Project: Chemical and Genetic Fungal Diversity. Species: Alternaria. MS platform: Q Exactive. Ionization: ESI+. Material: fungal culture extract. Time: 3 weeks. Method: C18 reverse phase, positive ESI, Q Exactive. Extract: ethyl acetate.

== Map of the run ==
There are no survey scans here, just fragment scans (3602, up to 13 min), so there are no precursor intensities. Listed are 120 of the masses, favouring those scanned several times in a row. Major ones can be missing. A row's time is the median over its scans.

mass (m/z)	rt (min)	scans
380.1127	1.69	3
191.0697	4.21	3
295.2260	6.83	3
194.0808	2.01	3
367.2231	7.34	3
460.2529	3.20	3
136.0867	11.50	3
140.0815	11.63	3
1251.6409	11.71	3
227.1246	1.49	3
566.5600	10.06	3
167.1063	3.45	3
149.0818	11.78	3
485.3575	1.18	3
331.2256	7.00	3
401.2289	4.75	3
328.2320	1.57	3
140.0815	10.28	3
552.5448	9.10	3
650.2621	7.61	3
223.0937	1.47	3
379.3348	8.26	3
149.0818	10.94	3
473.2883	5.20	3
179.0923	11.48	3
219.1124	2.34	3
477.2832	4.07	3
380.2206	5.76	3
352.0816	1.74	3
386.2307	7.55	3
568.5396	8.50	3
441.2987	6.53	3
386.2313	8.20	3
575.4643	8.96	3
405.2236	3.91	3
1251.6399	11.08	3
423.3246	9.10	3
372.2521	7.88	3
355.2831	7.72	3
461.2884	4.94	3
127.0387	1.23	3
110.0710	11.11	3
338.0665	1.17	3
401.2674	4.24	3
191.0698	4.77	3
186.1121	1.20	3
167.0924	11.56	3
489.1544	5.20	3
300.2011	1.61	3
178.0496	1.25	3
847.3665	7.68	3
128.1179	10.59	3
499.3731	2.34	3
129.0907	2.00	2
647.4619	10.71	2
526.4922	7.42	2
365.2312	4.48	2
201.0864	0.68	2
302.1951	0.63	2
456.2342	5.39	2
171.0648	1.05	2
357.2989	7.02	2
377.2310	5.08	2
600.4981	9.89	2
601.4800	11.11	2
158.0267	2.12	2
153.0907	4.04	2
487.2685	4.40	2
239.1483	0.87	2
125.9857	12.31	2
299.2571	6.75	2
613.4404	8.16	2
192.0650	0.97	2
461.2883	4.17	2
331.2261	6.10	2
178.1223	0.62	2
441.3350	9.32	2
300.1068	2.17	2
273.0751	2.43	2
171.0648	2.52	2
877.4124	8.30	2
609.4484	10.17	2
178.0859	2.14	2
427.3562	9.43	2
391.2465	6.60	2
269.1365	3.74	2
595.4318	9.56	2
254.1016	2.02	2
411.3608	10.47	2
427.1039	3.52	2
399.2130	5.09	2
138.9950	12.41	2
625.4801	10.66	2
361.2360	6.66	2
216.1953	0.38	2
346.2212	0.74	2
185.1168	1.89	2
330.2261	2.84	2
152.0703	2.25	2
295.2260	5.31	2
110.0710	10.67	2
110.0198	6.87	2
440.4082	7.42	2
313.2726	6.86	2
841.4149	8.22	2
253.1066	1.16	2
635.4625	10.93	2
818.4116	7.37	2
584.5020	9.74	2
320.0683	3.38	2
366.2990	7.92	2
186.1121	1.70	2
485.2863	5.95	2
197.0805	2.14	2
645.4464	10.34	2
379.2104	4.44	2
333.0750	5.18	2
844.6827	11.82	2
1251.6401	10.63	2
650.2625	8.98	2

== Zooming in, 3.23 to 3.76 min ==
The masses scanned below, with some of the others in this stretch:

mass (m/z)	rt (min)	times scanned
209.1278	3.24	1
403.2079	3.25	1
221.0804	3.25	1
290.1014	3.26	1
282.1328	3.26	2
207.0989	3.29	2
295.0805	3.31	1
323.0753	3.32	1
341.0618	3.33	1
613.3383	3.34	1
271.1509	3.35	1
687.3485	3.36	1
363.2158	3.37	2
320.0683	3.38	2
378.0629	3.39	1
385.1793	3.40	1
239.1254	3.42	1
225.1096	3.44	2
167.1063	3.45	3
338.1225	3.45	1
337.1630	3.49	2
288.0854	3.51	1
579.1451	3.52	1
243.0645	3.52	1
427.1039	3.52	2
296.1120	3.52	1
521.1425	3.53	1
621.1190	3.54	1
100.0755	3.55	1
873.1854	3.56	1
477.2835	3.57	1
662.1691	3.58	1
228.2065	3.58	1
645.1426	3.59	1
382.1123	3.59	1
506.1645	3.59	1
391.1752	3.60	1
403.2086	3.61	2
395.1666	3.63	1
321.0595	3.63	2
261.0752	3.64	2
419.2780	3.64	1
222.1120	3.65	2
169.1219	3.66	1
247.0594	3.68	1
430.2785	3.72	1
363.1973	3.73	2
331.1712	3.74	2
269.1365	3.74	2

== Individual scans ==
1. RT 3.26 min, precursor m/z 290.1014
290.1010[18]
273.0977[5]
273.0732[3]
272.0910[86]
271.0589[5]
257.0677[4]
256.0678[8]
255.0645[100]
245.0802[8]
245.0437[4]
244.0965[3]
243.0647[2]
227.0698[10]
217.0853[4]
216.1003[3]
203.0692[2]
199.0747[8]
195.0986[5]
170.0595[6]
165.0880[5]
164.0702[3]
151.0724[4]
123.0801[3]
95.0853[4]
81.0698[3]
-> The ion is C15H16NO5+. Estimated probability 1.00.
Peaks:
- 95.0853: C7H11+
- 170.0595: C11H8NO+
- 199.0747: C13H11O2+
- 217.0853: C13H13O3+
- 227.0698: C14H11O3+
- 245.0437: C13H9O5+
- 245.0802: C14H13O4+
- 255.0645: C15H11O4+
- 272.0910: C15H14NO4+
- 290.1010: C15H16NO5+ precursor

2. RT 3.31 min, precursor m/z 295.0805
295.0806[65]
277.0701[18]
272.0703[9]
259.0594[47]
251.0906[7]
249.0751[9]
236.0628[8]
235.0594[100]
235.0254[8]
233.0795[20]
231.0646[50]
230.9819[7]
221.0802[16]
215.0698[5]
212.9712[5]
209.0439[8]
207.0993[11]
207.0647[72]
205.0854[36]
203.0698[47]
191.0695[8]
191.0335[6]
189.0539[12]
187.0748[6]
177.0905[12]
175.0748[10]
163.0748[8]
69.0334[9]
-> The ion is C14H15O7+. Estimated probability 0.99.
Peaks:
- 69.0334: C4H5O+
- 163.0748: C10H11O2+
- 175.0748: C11H11O2+
- 177.0905: C11H13O2+
- 187.0748: C12H11O2+
- 189.0539: C11H9O3+
- 191.0335: C10H7O4+
- 191.0695: C11H11O3+
- 203.0698: C12H11O3+
- 205.0854: C12H13O3+
- 207.0647: C11H11O4+
- 209.0439: C10H9O5+
- 215.0698: C13H11O3+
- 221.0802: C12H13O4+
- 231.0646: C13H11O4+
- 233.0795: C13H13O4+
- 235.0594: C12H11O5+
- 249.0751: C13H13O5+
- 251.0906: C13H15O5+
- 259.0594: C14H11O5+
- 277.0701: C14H13O6+
- 295.0806: C14H15O7+ precursor

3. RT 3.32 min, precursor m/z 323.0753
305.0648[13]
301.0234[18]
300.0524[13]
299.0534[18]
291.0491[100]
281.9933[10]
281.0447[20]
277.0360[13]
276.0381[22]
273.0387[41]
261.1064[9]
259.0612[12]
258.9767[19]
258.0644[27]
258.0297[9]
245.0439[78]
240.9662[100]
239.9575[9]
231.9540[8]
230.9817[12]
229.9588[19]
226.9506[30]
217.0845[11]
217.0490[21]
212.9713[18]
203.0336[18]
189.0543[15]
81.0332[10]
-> C15H15O8+; most likely C15H14O8 as [M+H]+. No structure assigned.

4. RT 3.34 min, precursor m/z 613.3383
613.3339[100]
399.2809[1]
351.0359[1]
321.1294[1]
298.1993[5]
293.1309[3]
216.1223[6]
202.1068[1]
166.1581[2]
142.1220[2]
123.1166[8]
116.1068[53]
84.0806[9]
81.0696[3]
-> Low-mass fragments fit 123.1166 C9H15+, 116.1068 C6H14NO+, 84.0806 C5H10N+.

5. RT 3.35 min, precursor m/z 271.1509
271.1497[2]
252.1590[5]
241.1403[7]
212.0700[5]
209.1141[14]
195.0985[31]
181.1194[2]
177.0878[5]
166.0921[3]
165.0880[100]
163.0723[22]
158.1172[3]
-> The ion is C12H24NaO5+. Another ion of the same compound would help confirm this. Estimated probability 0.92.
Peaks:
- 165.0880: C8H14NaO2+
- 195.0985: C9H16NaO3+
- 209.1141: C10H18NaO3+
- 241.1403: C11H22NaO4+
- 271.1497: C12H24NaO5+ precursor

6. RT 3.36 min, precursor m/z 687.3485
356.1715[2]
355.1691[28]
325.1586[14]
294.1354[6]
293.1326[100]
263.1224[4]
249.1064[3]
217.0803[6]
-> C24H48N12NaO10+; most likely C12H24N6O5 as [2M+Na]+. No structure assigned. Another ion of the same compound would help confirm this. Estimated probability 0.91.
Peaks:
- 217.0803: C7H10N6NaO+

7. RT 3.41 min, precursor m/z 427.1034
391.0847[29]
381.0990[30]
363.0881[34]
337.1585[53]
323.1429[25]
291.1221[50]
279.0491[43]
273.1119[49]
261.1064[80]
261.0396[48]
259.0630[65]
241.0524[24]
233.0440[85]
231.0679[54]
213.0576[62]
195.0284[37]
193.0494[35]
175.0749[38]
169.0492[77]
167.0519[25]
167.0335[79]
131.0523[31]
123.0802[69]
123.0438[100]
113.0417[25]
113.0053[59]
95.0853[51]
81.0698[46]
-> Neutral losses: CH2O2 to 381.0990, CH2O2 + H2O to 363.0881. Low-mass fragments fit 169.0492 C8H9O4+, 123.0802 C8H11O+, 123.0438 C7H7O2+, 95.0853 C7H11+, 81.0698 C6H9+.

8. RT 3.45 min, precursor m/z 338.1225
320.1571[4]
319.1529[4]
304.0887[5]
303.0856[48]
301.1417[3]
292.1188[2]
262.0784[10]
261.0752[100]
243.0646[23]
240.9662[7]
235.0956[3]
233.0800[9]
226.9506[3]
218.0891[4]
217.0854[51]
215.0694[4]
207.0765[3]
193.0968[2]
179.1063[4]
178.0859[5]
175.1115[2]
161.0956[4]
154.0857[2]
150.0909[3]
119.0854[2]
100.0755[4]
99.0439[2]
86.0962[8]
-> C16H20NO7+; most likely C16H16O7 as [M+NH4]+. No structure assigned. Estimated probability 0.99.
Peaks:
- 178.0859: C10H12NO2+
- 215.0694: C13H11O3+
- 217.0854: C13H13O3+
- 233.0800: C13H13O4+
- 243.0646: C14H11O4+
- 261.0752: C14H13O5+
- 303.0856: C16H15O6+

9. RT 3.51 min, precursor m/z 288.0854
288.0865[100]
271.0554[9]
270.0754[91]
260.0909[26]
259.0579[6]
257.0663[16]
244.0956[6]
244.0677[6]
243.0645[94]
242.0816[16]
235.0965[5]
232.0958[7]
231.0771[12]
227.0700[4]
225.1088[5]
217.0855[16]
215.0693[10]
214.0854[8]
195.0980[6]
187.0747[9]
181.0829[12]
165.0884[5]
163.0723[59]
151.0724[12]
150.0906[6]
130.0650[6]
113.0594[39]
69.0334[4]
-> C15H14NO5+; most likely C15H13NO5 as [M+H]+. No structure assigned. Estimated probability 0.75.
Peaks:
- 69.0334: C4H5O+
- 113.0594: C6H9O2+
- 130.0650: C9H8N+
- 187.0747: C12H11O2+
- 214.0854: C13H12NO2+
- 215.0693: C13H11O3+
- 217.0855: C13H13O3+
- 227.0700: C14H11O3+
- 232.0958: C13H14NO3+
- 243.0645: C14H11O4+
- 244.0956: C14H14NO3+
- 260.0909: C14H14NO4+
- 270.0754: C15H12NO4+
- 288.0865: C15H14NO5+ precursor

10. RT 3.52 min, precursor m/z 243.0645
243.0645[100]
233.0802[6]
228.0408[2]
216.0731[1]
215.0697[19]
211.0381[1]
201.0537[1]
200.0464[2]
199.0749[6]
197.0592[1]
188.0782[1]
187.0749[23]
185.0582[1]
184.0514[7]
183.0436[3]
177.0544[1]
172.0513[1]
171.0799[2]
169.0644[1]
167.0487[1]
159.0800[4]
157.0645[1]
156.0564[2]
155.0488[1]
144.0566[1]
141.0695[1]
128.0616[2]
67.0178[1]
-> The ion is C14H11O4+. May be an in-source fragment. Estimated probability 1.00.
Peaks:
- 155.0488: C11H7O+
- 157.0645: C11H9O+
- 159.0800: C11H11O+
- 167.0487: C12H7O+
- 169.0644: C12H9O+
- 171.0799: C12H11O+
- 177.0544: C10H9O3+
- 183.0436: C12H7O2+
- 184.0514: C12H8O2+•
- 187.0749: C12H11O2+
- 197.0592: C13H9O2+
- 199.0749: C13H11O2+
- 211.0381: C13H7O3+
- 215.0697: C13H11O3+
- 243.0645: C14H11O4+ precursor

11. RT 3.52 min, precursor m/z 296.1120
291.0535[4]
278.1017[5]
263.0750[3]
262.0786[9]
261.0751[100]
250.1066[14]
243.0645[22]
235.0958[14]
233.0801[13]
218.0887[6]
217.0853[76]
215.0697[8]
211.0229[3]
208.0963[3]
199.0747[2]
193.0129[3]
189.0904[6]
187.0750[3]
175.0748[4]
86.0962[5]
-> The ion is C14H18NO6+. Estimated probability 1.00.
Peaks:
- 175.0748: C11H11O2+
- 189.0904: C12H13O2+
- 215.0697: C13H11O3+
- 217.0853: C13H13O3+
- 233.0801: C13H13O4+
- 235.0958: C13H15O4+
- 243.0645: C14H11O4+
- 250.1066: C13H16NO4+
- 261.0751: C14H13O5+
- 278.1017: C14H16NO5+

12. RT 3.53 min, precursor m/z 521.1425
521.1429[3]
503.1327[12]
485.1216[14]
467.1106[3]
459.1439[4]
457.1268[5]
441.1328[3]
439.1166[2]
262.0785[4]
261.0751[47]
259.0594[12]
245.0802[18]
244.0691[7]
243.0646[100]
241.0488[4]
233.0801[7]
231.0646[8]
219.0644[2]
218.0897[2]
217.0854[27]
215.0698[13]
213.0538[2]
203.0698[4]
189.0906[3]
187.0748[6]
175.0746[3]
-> Tentative composition C28H25O10+. Estimated probability 0.81.
Peaks:
- 187.0748: C12H11O2+
- 203.0698: C12H11O3+
- 215.0698: C13H11O3+
- 217.0854: C13H13O3+
- 231.0646: C13H11O4+
- 233.0801: C13H13O4+
- 243.0646: C14H11O4+
- 245.0802: C14H13O4+
- 259.0594: C14H11O5+
- 261.0751: C14H13O5+
- 457.1268: C27H21O7+
- 485.1216: C28H21O8+
- 503.1327: C28H23O9+
- 521.1429: C28H25O10+ precursor

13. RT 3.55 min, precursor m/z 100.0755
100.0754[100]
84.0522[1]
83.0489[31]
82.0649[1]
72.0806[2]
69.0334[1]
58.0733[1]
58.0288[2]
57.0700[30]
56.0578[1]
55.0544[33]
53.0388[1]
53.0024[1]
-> The ion is C5H10NO+. Estimated probability 1.00.
Peaks:
- 55.0544: C4H7+
- 57.0700: C4H9+
- 58.0288: C2H4NO+
- 72.0806: C4H10N+
- 83.0489: C5H7O+
- 100.0754: C5H10NO+ precursor

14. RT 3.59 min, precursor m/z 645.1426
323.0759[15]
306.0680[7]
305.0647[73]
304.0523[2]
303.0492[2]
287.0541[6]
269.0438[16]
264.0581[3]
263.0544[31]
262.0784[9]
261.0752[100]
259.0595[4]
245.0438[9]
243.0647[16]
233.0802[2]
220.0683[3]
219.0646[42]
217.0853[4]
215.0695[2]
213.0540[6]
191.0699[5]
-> The ion is C30H29O16+. Estimated probability 0.94.
Peaks:
- 191.0699: C11H11O3+
- 213.0540: C13H9O3+
- 217.0853: C13H13O3+
- 219.0646: C12H11O4+
- 243.0647: C14H11O4+
- 245.0438: C13H9O5+
- 261.0752: C14H13O5+
- 263.0544: C13H11O6+
- 269.0438: C15H9O5+
- 287.0541: C15H11O6+
- 305.0647: C15H13O7+
- 323.0759: C15H15O8+

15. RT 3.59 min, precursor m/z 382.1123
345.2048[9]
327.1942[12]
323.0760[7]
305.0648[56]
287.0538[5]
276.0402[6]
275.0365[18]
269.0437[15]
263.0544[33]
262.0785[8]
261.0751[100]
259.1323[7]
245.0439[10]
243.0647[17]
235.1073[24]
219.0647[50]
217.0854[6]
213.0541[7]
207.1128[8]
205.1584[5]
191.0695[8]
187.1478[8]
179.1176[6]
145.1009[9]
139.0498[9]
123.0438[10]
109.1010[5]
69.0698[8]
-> C17H20NO9+; most likely C17H16O9 as [M+NH4]+. No structure assigned. Estimated probability 0.92.
Peaks:
- 69.0698: C5H9+
- 109.1010: C8H13+
- 123.0438: C7H7O2+
- 145.1009: C11H13+
- 187.1478: C14H19+
- 191.0695: C11H11O3+
- 213.0541: C13H9O3+
- 217.0854: C13H13O3+
- 219.0647: C12H11O4+
- 243.0647: C14H11O4+
- 245.0439: C13H9O5+
- 261.0751: C14H13O5+
- 263.0544: C13H11O6+
- 269.0437: C15H9O5+
- 287.0538: C15H11O6+
- 305.0648: C15H13O7+
- 323.0760: C15H15O8+

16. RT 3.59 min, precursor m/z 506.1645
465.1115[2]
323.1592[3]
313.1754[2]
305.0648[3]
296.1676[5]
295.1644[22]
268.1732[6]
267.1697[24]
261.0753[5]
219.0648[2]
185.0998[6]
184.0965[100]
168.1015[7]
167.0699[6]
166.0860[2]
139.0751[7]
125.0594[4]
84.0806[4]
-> Low-mass fragments fit 167.0699 C9H11O3+, 139.0751 C8H11O2+.

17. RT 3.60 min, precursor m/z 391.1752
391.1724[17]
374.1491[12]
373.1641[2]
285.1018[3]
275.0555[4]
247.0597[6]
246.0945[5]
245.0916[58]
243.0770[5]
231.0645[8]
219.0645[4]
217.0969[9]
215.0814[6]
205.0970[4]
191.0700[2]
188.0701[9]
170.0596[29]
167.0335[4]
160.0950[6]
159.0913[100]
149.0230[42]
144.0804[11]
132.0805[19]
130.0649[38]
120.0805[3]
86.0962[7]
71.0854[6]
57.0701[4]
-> H-trp-trp-oh, C22H22N4O3, [M+H]+, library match (level 2). SMILES c1(CC(N)C(=O)NC(Cc2c[nH]c3ccccc23)C(=O)O)c[nH]c2ccccc12. Class: Organic acids and derivatives / Carboxylic acids and derivatives.
Peaks:
- 57.0701: C4H9+
- 71.0854: C5H11+
- 86.0962: C5H12N+
- 120.0805: C8H10N+
- 130.0649: C9H8N+ indolylmethyl (quinolinium)
- 132.0805: C9H10N+ (piece *Cc1c[nH]c2ccccc12)
- 144.0804: C10H10N+
- 149.0230: C8H5O3+
- 159.0913: C10H11N2+ tryptophan immonium
- 170.0596: C11H8NO+
- 188.0701: C11H10NO2+ (piece *C(Cc1c[nH]c2ccccc12)C(=O)O)
- 205.0970: C11H13N2O2+ (piece *NC(Cc1c[nH]c2ccccc12)C(=O)O)
- 215.0814: C12H11N2O2+
- 217.0969: C12H13N2O2+
- 245.0916: C13H13N2O3+
- 285.1018: C19H13N2O+
- 374.1491: C22H20N3O3+
- 391.1724: C22H23N4O3+ precursor

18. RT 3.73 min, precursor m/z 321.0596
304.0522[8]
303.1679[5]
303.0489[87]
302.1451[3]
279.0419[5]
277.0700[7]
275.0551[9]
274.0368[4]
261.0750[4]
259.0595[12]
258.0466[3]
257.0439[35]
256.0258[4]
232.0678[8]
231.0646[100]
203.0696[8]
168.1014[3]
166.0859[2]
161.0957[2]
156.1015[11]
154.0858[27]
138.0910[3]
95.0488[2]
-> The ion is C15H13O8+. Estimated probability 1.00.
Peaks:
- 203.0696: C12H11O3+
- 231.0646: C13H11O4+
- 257.0439: C14H9O5+
- 259.0595: C14H11O5+
- 275.0551: C14H11O6+
- 277.0700: C14H13O6+
- 303.0489: C15H11O7+

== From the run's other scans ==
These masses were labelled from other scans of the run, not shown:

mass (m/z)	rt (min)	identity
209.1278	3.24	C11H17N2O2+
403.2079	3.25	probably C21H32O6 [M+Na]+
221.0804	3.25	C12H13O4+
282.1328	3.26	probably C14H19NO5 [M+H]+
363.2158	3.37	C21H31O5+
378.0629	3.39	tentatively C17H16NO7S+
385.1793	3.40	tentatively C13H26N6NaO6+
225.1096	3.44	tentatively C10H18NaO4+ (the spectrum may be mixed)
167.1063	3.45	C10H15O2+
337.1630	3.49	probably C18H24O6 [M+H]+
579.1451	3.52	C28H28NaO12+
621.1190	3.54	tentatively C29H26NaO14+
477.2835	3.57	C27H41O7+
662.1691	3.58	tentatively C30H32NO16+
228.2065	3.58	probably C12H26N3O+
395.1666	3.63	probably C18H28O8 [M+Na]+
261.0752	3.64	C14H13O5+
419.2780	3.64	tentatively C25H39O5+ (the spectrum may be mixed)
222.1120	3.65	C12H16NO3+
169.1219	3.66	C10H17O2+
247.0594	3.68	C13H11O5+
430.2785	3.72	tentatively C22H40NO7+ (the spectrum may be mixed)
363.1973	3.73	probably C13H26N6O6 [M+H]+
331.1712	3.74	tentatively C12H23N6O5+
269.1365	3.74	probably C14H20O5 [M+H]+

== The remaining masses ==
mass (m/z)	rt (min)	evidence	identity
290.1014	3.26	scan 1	C15H16NO5+
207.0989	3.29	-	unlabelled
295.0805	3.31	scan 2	C14H15O7+
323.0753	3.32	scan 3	probably C15H14O8 [M+H]+
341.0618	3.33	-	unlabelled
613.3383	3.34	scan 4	unlabelled
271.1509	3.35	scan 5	probably C12H24NaO5+
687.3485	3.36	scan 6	probably C12H24N6O5 [2M+Na]+
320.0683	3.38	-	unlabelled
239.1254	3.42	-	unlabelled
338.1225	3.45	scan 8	probably C16H16O7 [M+NH4]+
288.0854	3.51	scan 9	probably C15H13NO5 [M+H]+
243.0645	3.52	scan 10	C14H11O4+
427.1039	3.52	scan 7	unlabelled
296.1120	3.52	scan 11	C14H18NO6+
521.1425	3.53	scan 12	tentatively C28H25O10+
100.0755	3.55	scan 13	C5H10NO+
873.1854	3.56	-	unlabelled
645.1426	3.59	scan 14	C30H29O16+
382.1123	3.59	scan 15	probably C17H16O9 [M+NH4]+
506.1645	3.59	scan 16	unlabelled
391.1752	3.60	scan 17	putatively H-trp-trp-oh, C22H22N4O3 [M+H]+
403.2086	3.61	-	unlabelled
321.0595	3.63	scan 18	C15H13O8+